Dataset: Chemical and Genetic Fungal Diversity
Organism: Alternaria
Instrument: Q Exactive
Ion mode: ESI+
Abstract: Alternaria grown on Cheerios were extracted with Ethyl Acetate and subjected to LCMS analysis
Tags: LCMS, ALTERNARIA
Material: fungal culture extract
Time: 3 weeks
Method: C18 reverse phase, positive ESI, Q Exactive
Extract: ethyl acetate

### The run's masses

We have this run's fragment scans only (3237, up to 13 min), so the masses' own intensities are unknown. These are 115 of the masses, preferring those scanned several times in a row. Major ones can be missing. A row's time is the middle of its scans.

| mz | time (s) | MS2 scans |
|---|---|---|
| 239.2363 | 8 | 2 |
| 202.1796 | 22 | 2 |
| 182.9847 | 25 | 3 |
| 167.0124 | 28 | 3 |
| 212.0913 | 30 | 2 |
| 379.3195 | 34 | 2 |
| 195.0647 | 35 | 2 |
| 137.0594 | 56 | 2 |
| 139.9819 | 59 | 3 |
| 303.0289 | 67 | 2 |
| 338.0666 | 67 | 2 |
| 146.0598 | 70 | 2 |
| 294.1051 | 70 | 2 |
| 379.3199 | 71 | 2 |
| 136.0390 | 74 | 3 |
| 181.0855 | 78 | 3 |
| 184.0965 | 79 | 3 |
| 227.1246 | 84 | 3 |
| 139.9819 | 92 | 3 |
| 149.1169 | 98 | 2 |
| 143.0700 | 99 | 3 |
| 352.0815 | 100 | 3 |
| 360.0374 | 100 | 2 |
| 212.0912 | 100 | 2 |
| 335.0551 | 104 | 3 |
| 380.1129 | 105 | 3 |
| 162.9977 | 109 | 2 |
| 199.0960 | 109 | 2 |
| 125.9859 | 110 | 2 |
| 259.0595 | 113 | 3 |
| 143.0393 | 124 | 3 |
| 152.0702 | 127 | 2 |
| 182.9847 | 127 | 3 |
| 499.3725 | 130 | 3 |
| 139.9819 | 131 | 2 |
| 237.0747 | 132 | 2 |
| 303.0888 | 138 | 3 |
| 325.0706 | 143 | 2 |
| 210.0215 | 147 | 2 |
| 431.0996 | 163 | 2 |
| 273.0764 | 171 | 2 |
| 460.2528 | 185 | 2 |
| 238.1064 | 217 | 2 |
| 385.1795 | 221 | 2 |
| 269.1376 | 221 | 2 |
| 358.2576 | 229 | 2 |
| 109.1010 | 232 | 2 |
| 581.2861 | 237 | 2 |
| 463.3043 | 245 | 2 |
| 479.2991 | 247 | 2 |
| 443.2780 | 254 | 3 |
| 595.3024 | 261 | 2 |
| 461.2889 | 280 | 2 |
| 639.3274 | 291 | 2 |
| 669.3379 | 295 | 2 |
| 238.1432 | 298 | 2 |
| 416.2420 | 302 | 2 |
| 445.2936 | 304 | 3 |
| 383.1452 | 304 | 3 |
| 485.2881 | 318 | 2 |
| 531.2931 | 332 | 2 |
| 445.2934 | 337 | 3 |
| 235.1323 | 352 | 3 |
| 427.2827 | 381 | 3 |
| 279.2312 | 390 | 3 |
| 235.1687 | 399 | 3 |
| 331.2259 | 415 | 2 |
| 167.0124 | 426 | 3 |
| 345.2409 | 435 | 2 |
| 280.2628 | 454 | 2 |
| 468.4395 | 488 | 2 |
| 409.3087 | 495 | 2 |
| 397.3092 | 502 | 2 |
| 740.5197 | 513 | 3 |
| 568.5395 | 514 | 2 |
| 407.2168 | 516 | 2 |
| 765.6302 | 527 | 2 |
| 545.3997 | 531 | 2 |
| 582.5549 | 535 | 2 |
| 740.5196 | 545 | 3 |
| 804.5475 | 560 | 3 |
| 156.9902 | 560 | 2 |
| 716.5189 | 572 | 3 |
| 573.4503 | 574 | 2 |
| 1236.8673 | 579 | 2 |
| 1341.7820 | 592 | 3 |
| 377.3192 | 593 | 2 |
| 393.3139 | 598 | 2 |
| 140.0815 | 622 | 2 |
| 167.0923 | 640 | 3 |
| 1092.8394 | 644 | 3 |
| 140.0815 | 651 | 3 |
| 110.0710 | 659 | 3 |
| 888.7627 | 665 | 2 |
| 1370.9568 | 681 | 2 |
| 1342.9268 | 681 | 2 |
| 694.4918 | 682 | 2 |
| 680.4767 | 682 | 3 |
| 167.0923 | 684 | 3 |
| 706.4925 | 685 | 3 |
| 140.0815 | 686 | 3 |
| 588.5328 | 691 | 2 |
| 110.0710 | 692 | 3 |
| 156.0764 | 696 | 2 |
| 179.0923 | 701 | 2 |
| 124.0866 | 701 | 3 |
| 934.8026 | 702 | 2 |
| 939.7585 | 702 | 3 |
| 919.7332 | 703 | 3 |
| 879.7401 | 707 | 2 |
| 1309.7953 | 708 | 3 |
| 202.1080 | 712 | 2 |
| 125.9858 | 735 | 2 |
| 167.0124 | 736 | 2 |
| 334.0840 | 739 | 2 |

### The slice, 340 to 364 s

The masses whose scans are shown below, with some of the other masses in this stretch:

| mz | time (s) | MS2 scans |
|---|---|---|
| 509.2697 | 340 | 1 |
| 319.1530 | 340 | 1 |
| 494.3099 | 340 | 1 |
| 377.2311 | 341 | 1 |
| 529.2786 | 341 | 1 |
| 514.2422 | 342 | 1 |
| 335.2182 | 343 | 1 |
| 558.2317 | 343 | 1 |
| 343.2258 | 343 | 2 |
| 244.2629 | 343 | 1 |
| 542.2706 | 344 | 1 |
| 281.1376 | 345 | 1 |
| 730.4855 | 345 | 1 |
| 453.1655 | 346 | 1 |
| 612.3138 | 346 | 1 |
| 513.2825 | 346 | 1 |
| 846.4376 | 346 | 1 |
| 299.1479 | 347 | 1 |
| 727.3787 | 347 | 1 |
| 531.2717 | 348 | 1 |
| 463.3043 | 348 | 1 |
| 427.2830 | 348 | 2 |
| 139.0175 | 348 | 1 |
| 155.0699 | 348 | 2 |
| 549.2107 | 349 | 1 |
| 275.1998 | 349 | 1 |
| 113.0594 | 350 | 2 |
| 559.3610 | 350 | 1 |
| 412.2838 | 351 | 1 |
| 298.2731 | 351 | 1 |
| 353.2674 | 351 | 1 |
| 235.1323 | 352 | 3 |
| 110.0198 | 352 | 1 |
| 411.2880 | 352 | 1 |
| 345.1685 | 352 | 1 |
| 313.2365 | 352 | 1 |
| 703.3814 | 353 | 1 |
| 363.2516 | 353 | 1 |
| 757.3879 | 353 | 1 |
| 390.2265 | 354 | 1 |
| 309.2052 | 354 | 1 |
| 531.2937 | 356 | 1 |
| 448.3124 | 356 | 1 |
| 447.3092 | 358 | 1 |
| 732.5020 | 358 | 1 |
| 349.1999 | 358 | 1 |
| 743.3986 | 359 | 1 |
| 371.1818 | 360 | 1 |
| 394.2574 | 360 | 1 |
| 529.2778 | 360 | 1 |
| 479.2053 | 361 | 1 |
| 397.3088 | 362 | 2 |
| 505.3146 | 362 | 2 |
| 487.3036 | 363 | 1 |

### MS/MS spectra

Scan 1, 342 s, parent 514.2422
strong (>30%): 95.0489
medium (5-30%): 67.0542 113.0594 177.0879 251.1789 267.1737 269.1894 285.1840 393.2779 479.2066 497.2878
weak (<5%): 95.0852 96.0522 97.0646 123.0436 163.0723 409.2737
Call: [M+NH4]+ of C28H32O8; best candidate, uncertain: bisorbibutenolide, CC=CC=CC(=O)C1C(C2(C)OC(=O)C(C)=C2O)C2C(=C(O)C=CC=CC)C(=O)C1(C)C(=O)C2(C)O.
Peaks:
  m/z 479.2066 C28H31O7+ (loss of H2O + NH3)
  m/z 285.1840 C19H25O2+
  m/z 269.1894 C19H25O+
  m/z 267.1737 C19H23O+
  m/z 251.1789 C19H23+
  m/z 113.0594 C6H9O2+
  m/z 97.0646 C6H9O+
  m/z 95.0489 C6H7O+
  m/z 67.0542 C5H7+
Possible structures for C28H32O8 [M+NH4]+ (probability):
  bisorbibutenolide, CC=CC=CC(=O)C1C(C2(C)OC(=O)C(C)=C2O)C2C(=C(O)C=CC=CC)C(=O)C1(C)C(=O)C2(C)O: 0.52
  CC=CC=CC(=O)C12C(O)=C(C)C(=O)C(C)(O)C1C1C(=C(O)C=CC=CC)C(=O)C2(C)C(=O)C1(C)O: 0.05
  none of these: 0.43

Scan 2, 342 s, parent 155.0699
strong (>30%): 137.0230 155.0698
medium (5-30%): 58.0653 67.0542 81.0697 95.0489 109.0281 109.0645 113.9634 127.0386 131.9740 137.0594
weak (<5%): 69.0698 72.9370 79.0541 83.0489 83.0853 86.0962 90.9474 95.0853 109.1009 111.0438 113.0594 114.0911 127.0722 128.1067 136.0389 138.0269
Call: Likely formula C8H10O3 ([M+H]+, ion C8H11O3+).
Peaks:
  m/z 155.0698 C8H11O3+ (precursor)
  m/z 137.0594 C8H9O2+ (loss of H2O)
  m/z 127.0386 C6H7O3+ (loss of C2H4)
  m/z 113.0594 C6H9O2+ (loss of C2H2O)
  m/z 111.0438 C6H7O2+ (loss of C2H4O)
  m/z 109.0645 C7H9O+ (loss of CH2O2)
  m/z 109.0281 C6H5O2+ (loss of C2H6O)
  m/z 95.0489 C6H7O+ (loss of C2H4O2)
  m/z 83.0489 C5H7O+ (loss of C3H4O2)
  m/z 81.0697 C6H9+ (loss of C2H2O3)
  m/z 79.0541 C6H7+ (loss of C2H4O3)
  m/z 69.0698 C5H9+ (loss of C3H2O3)
  m/z 67.0542 C5H7+ (loss of C3H4O3)

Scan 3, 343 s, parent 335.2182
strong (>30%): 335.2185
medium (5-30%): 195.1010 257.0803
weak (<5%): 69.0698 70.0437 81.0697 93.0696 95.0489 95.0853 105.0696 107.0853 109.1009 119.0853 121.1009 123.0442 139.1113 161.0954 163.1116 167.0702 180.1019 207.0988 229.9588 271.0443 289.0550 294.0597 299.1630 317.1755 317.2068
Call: Likely formula C18H32O4 ([M+Na]+, ion C18H32NaO4+). A better scan would help confirm this.
Peaks:
  m/z 335.2185 C18H32NaO4+ (precursor)
  m/z 317.2068 C18H30NaO3+ (loss of H2O)
  m/z 207.0988 C10H16NaO3+
  m/z 195.1010 C11H15O3+
  m/z 167.0702 C9H11O3+
  m/z 163.1116 C11H15O+
  m/z 161.0954 C11H13O+
  m/z 139.1113 C9H15O+
  m/z 123.0442 C7H7O2+
  m/z 121.1009 C9H13+
  m/z 119.0853 C9H11+
  m/z 109.1009 C8H13+
  m/z 107.0853 C8H11+
  m/z 105.0696 C8H9+
  m/z 95.0853 C7H11+
  m/z 95.0489 C6H7O+
  m/z 93.0696 C7H9+
  m/z 81.0697 C6H9+
  m/z 69.0698 C5H9+

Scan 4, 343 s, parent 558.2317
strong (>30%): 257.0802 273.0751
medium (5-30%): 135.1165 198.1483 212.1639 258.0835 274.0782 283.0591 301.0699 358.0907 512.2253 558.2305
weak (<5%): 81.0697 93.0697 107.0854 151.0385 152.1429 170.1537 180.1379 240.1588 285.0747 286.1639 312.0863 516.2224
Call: Composition C29H36NO10+; not identified further.
Peaks:
  m/z 558.2305 C29H36NO10+ (precursor)
  m/z 516.2224 C27H34NO9+ (loss of C2H2O)
  m/z 512.2253 C28H34NO8+ (loss of CH2O2)
  m/z 358.0907 C18H16NO7+
  m/z 301.0699 C16H13O6+
  m/z 285.0747 C16H13O5+
  m/z 283.0591 C16H11O5+
  m/z 273.0751 C15H13O5+
  m/z 257.0802 C15H13O4+
  m/z 240.1588 C13H22NO3+
  m/z 212.1639 C12H22NO2+
  m/z 198.1483 C11H20NO2+
  m/z 180.1379 C11H18NO+
  m/z 152.1429 C10H18N+
  m/z 151.0385 C8H7O3+
  m/z 135.1165 C10H15+
  m/z 93.0697 C7H9+

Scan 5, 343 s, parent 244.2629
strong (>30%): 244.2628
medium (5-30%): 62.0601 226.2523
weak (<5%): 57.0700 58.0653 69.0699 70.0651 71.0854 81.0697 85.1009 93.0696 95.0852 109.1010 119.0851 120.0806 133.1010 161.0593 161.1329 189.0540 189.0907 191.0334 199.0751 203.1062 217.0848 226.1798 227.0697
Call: Likely formula C15H33NO ([M+H]+, ion C15H34NO+).
Peaks:
  m/z 244.2628 C15H34NO+ (precursor)
  m/z 226.2523 C15H32N+ (loss of H2O)
  m/z 109.1010 C8H13+
  m/z 95.0852 C7H11+
  m/z 85.1009 C6H13+
  m/z 81.0697 C6H9+
  m/z 71.0854 C5H11+
  m/z 70.0651 C4H8N+
  m/z 69.0699 C5H9+
  m/z 62.0601 C2H8NO+
  m/z 58.0653 C3H8N+
  m/z 57.0700 C4H9+

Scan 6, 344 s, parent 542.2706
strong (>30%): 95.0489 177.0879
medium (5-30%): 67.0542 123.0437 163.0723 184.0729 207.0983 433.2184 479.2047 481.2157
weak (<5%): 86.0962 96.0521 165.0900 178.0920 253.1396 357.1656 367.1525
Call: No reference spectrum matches. Formula: undetermined. By mass alone: 123.0437 C7H7O2+, 95.0489 C6H7O+, 67.0542 C5H7+.

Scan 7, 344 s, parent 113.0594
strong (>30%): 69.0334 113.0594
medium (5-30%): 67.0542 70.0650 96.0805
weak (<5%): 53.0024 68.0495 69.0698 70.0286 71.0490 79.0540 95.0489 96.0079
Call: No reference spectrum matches. Formula: undetermined. By mass alone: 95.0489 C6H7O+, 79.0540 C6H7+, 70.0286 C3H4NO+, 69.0698 C5H9+, 69.0334 C4H5O+, 67.0542 C5H7+.

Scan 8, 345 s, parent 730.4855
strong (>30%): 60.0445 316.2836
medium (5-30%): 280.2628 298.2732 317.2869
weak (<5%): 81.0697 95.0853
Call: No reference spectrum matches. Candidate ion formulas, none certain: C42H68NO9+ 0.30. By mass alone: 60.0445 C2H6NO+.

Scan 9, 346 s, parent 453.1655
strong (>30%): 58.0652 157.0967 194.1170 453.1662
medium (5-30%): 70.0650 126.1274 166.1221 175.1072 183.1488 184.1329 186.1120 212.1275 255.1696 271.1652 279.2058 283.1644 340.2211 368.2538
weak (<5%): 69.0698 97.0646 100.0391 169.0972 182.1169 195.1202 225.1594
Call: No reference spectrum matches. Candidate ion formulas, none certain: C19H30N2NaO7S+ 0.23. By mass alone: 166.1221 C10H16NO+, 157.0967 C7H13N2O2+, 126.1274 C8H16N+, 70.0650 C4H8N+, 58.0652 C3H8N+. Commonly read as 70.0650 (proline immonium), though other structures fit.

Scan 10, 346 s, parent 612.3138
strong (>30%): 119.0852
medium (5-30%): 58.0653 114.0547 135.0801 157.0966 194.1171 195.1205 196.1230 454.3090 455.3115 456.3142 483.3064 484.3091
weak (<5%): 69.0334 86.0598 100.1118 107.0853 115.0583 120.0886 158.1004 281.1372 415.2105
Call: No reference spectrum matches. Formula: undetermined. By mass alone: 157.0966 C7H13N2O2+, 135.0801 C9H11O+, 119.0852 C9H11+, 114.0547 C5H8NO2+, 58.0653 C3H8N+.

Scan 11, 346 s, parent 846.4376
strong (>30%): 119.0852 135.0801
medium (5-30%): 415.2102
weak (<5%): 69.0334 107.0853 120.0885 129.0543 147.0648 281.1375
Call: [2M+NH4]+ of C24H30O6; a weak lead is Dimethyldibenzylidene sorbitol, Cc1ccc(C2OC3COC(c4ccc(C)c(C)c4)OC3C(C(O)CO)O2)cc1C or something close to it. This ion alone may not settle the call.
Peaks:
  m/z 415.2102 C24H31O6+
  m/z 281.1375 C15H21O5+
  m/z 135.0801 C9H11O+
  m/z 119.0852 C9H11+

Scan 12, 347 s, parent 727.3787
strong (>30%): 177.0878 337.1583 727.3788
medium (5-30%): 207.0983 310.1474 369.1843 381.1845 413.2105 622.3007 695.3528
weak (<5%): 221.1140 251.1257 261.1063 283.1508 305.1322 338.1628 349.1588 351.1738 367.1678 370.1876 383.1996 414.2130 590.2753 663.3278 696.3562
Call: Ion formula probably C27H52N12NaO10+.
Peaks:
  m/z 727.3788 C27H52N12NaO10+ (precursor)
  m/z 695.3528 C26H48N12NaO9+ (loss of CH4O)
  m/z 622.3007 C23H41N11NaO8+
  m/z 310.1474 C11H21N5NaO4+
  m/z 261.1063 C9H14N6NaO2+
Possible structures for C27H52N12O10 [M+Na]+ (probability):
  COCN(COC)c1nc(N(COC)COC)nc(N(COC)CN(COC)c2nc(N(COC)COC)nc(N(COC)COC)n2)n1: 0.46
  none of these: 0.54

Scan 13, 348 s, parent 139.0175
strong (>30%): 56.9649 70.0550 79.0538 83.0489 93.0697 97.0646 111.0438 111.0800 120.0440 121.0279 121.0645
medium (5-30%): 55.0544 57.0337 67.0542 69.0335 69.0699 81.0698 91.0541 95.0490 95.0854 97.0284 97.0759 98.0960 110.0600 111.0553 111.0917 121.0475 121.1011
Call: Reads as calcium adduct ion (CaC4H7N2O+). A better scan would help confirm this.

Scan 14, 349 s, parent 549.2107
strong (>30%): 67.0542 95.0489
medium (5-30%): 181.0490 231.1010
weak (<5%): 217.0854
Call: Ion formula probably C31H33O9+. This ion alone may not settle the call.
Peaks:
  m/z 231.1010 C14H15O3+
  m/z 181.0490 C9H9O4+
  m/z 95.0489 C6H7O+
  m/z 67.0542 C5H7+

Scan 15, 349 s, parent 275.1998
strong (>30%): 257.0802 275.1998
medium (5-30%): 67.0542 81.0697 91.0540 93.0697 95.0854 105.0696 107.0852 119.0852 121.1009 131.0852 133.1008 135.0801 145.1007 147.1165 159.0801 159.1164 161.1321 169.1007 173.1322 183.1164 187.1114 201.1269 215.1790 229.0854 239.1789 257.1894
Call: Composition C18H27O2+; not identified further.
Peaks:
  m/z 275.1998 C18H27O2+ (precursor)
  m/z 257.1894 C18H25O+ (loss of H2O)
  m/z 239.1789 C18H23+ (loss of 2 H2O)
  m/z 215.1790 C16H23+ (loss of C2H4O2)
  m/z 201.1269 C14H17O+ (loss of C4H10O)
  m/z 187.1114 C13H15O+ (loss of C5H12O)
  m/z 173.1322 C13H17+
  m/z 161.1321 C12H17+
  m/z 159.1164 C12H15+
  m/z 159.0801 C11H11O+
  m/z 147.1165 C11H15+
  m/z 145.1007 C11H13+
  m/z 135.0801 C9H11O+
  m/z 133.1008 C10H13+
  m/z 131.0852 C10H11+
  m/z 121.1009 C9H13+
  m/z 119.0852 C9H11+
  m/z 107.0852 C8H11+
  m/z 105.0696 C8H9+
  m/z 95.0854 C7H11+
  m/z 93.0697 C7H9+
  m/z 91.0540 C7H7+
  m/z 81.0697 C6H9+
  m/z 67.0542 C5H7+

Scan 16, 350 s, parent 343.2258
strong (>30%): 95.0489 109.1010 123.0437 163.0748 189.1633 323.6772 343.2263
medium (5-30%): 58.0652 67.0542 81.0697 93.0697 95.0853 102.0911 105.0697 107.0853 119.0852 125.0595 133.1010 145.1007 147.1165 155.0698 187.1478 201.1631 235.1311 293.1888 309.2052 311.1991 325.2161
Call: Composition C22H31O3+; not identified further. Class: Prenol lipids.
Peaks:
  m/z 343.2263 C22H31O3+ (precursor)
  m/z 325.2161 C22H29O2+ (loss of H2O)
  m/z 311.1991 C21H27O2+ (loss of CH4O)
  m/z 293.1888 C21H25O+
  m/z 201.1631 C15H21+
  m/z 189.1633 C14H21+
  m/z 187.1478 C14H19+
  m/z 163.0748 C10H11O2+
  m/z 155.0698 C8H11O3+
  m/z 147.1165 C11H15+
  m/z 145.1007 C11H13+
  m/z 133.1010 C10H13+
  m/z 125.0595 C7H9O2+
  m/z 123.0437 C7H7O2+
  m/z 119.0852 C9H11+
  m/z 109.1010 C8H13+
  m/z 107.0853 C8H11+
  m/z 105.0697 C8H9+
  m/z 95.0853 C7H11+
  m/z 95.0489 C6H7O+
  m/z 93.0697 C7H9+
  m/z 81.0697 C6H9+
  m/z 67.0542 C5H7+

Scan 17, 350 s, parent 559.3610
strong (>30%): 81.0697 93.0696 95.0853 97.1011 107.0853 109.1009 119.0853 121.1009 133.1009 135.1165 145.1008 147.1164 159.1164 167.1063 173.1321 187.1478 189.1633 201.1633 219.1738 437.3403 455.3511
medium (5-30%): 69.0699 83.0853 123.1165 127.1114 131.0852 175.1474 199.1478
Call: Ion formula probably C33H51O7+.
Peaks:
  m/z 455.3511 C30H47O3+
  m/z 437.3403 C30H45O2+
  m/z 219.1738 C15H23O+
  m/z 201.1633 C15H21+
  m/z 199.1478 C15H19+
  m/z 189.1633 C14H21+
  m/z 187.1478 C14H19+
  m/z 175.1474 C13H19+
  m/z 173.1321 C13H17+
  m/z 167.1063 C10H15O2+
  m/z 159.1164 C12H15+
  m/z 147.1164 C11H15+
  m/z 145.1008 C11H13+
  m/z 135.1165 C10H15+
  m/z 133.1009 C10H13+
  m/z 131.0852 C10H11+
  m/z 127.1114 C8H15O+
  m/z 123.1165 C9H15+
  m/z 121.1009 C9H13+
  m/z 119.0853 C9H11+
  m/z 109.1009 C8H13+
  m/z 107.0853 C8H11+
  m/z 97.1011 C7H13+
  m/z 95.0853 C7H11+
  m/z 93.0696 C7H9+
  m/z 83.0853 C6H11+
  m/z 81.0697 C6H9+
  m/z 69.0699 C5H9+

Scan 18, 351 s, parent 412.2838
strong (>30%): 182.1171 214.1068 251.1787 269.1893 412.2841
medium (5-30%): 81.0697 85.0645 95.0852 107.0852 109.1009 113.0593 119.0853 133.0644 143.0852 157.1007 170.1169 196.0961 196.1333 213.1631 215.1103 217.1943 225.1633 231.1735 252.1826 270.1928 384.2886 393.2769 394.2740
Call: Composition C26H38NO3+; not identified further. Class: Prenol lipids.
Peaks:
  m/z 412.2841 C26H38NO3+ (precursor)
  m/z 394.2740 C26H36NO2+ (loss of H2O)
  m/z 384.2886 C25H38NO2+ (loss of CO)
  m/z 269.1893 C19H25O+
  m/z 251.1787 C19H23+
  m/z 231.1735 C16H23O+
  m/z 225.1633 C17H21+
  m/z 217.1943 C16H25+
  m/z 213.1631 C16H21+
  m/z 196.1333 C11H18NO2+
  m/z 196.0961 C10H14NO3+
  m/z 182.1171 C10H16NO2+
  m/z 170.1169 C9H16NO2+
  m/z 157.1007 C12H13+
  m/z 143.0852 C11H11+
  m/z 133.0644 C9H9O+
  m/z 119.0853 C9H11+
  m/z 113.0593 C6H9O2+
  m/z 109.1009 C8H13+
  m/z 107.0852 C8H11+
  m/z 95.0852 C7H11+
  m/z 85.0645 C5H9O+
  m/z 81.0697 C6H9+

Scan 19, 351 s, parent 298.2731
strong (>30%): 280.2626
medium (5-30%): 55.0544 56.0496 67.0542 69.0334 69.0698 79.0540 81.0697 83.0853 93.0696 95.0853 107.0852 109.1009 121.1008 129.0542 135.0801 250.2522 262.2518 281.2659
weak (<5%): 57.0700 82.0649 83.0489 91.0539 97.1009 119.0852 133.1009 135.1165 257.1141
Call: A weak lead: SPB 18:2;O2, C18H35NO2, [M+H]+.
Peaks:
  m/z 280.2626 C18H34NO+ (loss of H2O)
  m/z 262.2518 C18H32N+ (loss of 2 H2O)
  m/z 250.2522 C17H32N+ (loss of CH4O2)
  m/z 135.1165 C10H15+
  m/z 135.0801 C9H11O+
  m/z 121.1008 C9H13+
  m/z 119.0852 C9H11+
  m/z 109.1009 C8H13+
  m/z 107.0852 C8H11+
  m/z 97.1009 C7H13+
  m/z 95.0853 C7H11+
  m/z 93.0696 C7H9+
  m/z 91.0539 C7H7+
  m/z 83.0853 C6H11+
  m/z 83.0489 C5H7O+
  m/z 82.0649 C5H8N+
  m/z 81.0697 C6H9+
  m/z 79.0540 C6H7+
  m/z 69.0698 C5H9+
  m/z 69.0334 C4H5O+
  m/z 67.0542 C5H7+
  m/z 57.0700 C4H9+
  m/z 56.0496 C3H6N+
  m/z 55.0544 C4H7+

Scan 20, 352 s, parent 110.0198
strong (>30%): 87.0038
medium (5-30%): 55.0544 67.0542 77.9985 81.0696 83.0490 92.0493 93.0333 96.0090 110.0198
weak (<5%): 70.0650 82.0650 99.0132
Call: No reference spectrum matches. Formula: undetermined.

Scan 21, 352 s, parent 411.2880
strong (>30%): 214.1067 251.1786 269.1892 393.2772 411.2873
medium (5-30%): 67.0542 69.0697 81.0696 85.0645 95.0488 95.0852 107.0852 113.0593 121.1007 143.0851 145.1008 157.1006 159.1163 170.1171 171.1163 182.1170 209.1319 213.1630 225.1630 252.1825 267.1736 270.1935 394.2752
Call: Ion formula probably C27H39O3+.
Peaks:
  m/z 411.2873 C27H39O3+ (precursor)
  m/z 393.2772 C27H37O2+ (loss of H2O)
  m/z 269.1892 C19H25O+
  m/z 267.1736 C19H23O+
  m/z 251.1786 C19H23+
  m/z 225.1630 C17H21+
  m/z 213.1630 C16H21+
  m/z 209.1319 C16H17+
  m/z 171.1163 C13H15+
  m/z 159.1163 C12H15+
  m/z 157.1006 C12H13+
  m/z 145.1008 C11H13+
  m/z 143.0851 C11H11+
  m/z 121.1007 C9H13+
  m/z 113.0593 C6H9O2+
  m/z 107.0852 C8H11+
  m/z 95.0852 C7H11+
  m/z 95.0488 C6H7O+
  m/z 85.0645 C5H9O+
  m/z 81.0696 C6H9+
  m/z 69.0697 C5H9+
  m/z 67.0542 C5H7+

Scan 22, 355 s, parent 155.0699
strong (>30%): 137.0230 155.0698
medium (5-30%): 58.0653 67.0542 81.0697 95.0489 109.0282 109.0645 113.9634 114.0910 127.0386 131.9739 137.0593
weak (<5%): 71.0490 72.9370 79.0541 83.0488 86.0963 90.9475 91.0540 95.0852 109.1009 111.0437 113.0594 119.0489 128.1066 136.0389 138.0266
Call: Likely formula C8H10O3 ([M+H]+, ion C8H11O3+).
Peaks:
  m/z 155.0698 C8H11O3+ (precursor)
  m/z 137.0593 C8H9O2+ (loss of H2O)
  m/z 127.0386 C6H7O3+ (loss of C2H4)
  m/z 119.0489 C8H7O+ (loss of 2 H2O)
  m/z 113.0594 C6H9O2+ (loss of C2H2O)
  m/z 111.0437 C6H7O2+ (loss of C2H4O)
  m/z 109.0645 C7H9O+ (loss of CH2O2)
  m/z 109.0282 C6H5O2+ (loss of C2H6O)
  m/z 95.0489 C6H7O+ (loss of C2H4O2)
  m/z 91.0540 C7H7+ (loss of CH2O2 + H2O)
  m/z 83.0488 C5H7O+ (loss of C3H4O2)
  m/z 81.0697 C6H9+ (loss of C2H2O3)
  m/z 79.0541 C6H7+ (loss of C2H4O3)
  m/z 71.0490 C4H7O+ (loss of C4H4O2)
  m/z 67.0542 C5H7+ (loss of C3H4O3)

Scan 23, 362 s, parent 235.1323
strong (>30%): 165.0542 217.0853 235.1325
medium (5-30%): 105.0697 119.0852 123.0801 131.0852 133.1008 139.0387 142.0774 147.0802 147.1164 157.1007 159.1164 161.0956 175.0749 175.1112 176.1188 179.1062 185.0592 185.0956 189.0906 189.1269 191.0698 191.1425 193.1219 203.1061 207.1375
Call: Composition C14H19O3+; not identified further.
Peaks:
  m/z 235.1325 C14H19O3+ (precursor)
  m/z 207.1375 C13H19O2+ (loss of CO)
  m/z 203.1061 C13H15O2+ (loss of CH4O)
  m/z 193.1219 C12H17O2+ (loss of C2H2O)
  m/z 191.1425 C13H19O+ (loss of CO2)
  m/z 191.0698 C11H11O3+ (loss of C3H8)
  m/z 189.1269 C13H17O+ (loss of CH2O2)
  m/z 189.0906 C12H13O2+ (loss of C2H6O)
  m/z 185.0956 C13H13O+
  m/z 179.1062 C11H15O2+ (loss of C3H4O)
  m/z 176.1188 C12H16O+•
  m/z 175.1112 C12H15O+ (loss of C2H4O2)
  m/z 175.0749 C11H11O2+ (loss of C3H8O)
  m/z 165.0542 C9H9O3+ (loss of C5H10)
  m/z 161.0956 C11H13O+ (loss of C3H6O2)
  m/z 159.1164 C12H15+ (loss of C2H4O3)
  m/z 157.1007 C12H13+ (loss of C2H6O3)
  m/z 147.1164 C11H15+ (loss of C3H4O3)
  m/z 147.0802 C10H11O+ (loss of C4H8O2)
  m/z 142.0774 C11H10+•
  m/z 139.0387 C7H7O3+ (loss of C7H12)
  m/z 133.1008 C10H13+
  m/z 131.0852 C10H11+
  m/z 123.0801 C8H11O+
  m/z 119.0852 C9H11+
  m/z 105.0697 C8H9+

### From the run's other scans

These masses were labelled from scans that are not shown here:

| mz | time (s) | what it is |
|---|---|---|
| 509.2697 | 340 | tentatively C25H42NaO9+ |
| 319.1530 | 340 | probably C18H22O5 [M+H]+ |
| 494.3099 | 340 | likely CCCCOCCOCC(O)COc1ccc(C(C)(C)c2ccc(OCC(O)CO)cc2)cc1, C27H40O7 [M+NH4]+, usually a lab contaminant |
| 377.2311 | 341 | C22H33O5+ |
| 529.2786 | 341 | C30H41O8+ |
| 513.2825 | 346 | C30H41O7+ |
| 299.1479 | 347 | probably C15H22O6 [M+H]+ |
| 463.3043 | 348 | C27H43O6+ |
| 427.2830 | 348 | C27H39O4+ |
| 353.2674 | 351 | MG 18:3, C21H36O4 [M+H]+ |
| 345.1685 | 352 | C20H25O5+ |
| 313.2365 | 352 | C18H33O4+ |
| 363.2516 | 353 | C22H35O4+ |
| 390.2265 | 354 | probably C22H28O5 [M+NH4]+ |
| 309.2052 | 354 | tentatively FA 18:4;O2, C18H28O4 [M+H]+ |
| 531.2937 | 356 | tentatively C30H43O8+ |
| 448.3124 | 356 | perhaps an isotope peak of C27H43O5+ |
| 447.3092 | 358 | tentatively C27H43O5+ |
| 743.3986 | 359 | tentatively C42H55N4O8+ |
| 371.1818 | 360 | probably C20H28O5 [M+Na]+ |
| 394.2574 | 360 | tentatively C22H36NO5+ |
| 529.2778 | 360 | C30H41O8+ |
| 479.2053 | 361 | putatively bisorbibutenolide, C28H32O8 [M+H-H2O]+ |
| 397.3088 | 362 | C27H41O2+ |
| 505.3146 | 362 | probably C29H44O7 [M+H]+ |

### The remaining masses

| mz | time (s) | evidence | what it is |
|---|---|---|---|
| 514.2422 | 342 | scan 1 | tentatively bisorbibutenolide, C28H32O8 [M+NH4]+ |
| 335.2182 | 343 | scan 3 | probably C18H32O4 [M+Na]+ |
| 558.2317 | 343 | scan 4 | C29H36NO10+ |
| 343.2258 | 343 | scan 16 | C22H31O3+ |
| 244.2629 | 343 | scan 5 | probably C15H33NO [M+H]+ |
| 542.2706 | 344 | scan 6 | unlabelled |
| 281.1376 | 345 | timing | probably [M+H-H2O]+ of the molecule that gives 299.1479 (C15H22O6) |
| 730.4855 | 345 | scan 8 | unlabelled |
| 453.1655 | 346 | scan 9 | unlabelled |
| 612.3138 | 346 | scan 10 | unlabelled |
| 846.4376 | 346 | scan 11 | tentatively Dimethyldibenzylidene sorbitol or an isomer, C24H30O6 [2M+NH4]+ |
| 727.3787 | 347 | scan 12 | tentatively C27H52N12NaO10+ |
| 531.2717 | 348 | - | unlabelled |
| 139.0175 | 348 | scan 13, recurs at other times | probably a calcium adduct ion (perhaps background, or a peak's tail) |
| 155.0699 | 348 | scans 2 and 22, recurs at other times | probably C8H10O3 [M+H]+ (perhaps background, or a peak's tail) |
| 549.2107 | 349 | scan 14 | tentatively C31H33O9+ |
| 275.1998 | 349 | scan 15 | C18H27O2+ |
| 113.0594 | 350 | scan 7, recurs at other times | unlabelled (perhaps background, or a peak's tail) |
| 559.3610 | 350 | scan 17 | tentatively C33H51O7+ |
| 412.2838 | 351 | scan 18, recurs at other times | C26H38NO3+ (perhaps background, or a peak's tail) |
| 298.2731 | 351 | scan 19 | tentatively SPB 18:2;O2, C18H35NO2 [M+H]+ |
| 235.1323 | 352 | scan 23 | C14H19O3+ |
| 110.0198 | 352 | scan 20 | unlabelled |
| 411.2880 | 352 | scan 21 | tentatively C27H39O3+ |
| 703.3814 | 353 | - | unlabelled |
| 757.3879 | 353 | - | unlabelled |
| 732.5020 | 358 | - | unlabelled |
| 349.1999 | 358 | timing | probably [M+H]+ of the molecule that gives 371.1818 (C20H28O5) |
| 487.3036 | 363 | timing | probably [M+H-H2O]+ of the molecule that gives 505.3146 (C29H44O7) |

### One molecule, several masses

- At 347 s, 2 masses probably come from one molecule, C15H22O6: 299.1479 [M+H]+ and 281.1376 [M+H-H2O]+.
- At 360 s, 2 masses probably come from one molecule, C20H28O5: 371.1818 [M+Na]+ and 349.1999 [M+H]+.
- At 362 s, 2 masses probably come from one molecule, C29H44O7: 505.3146 [M+H]+ and 487.3036 [M+H-H2O]+.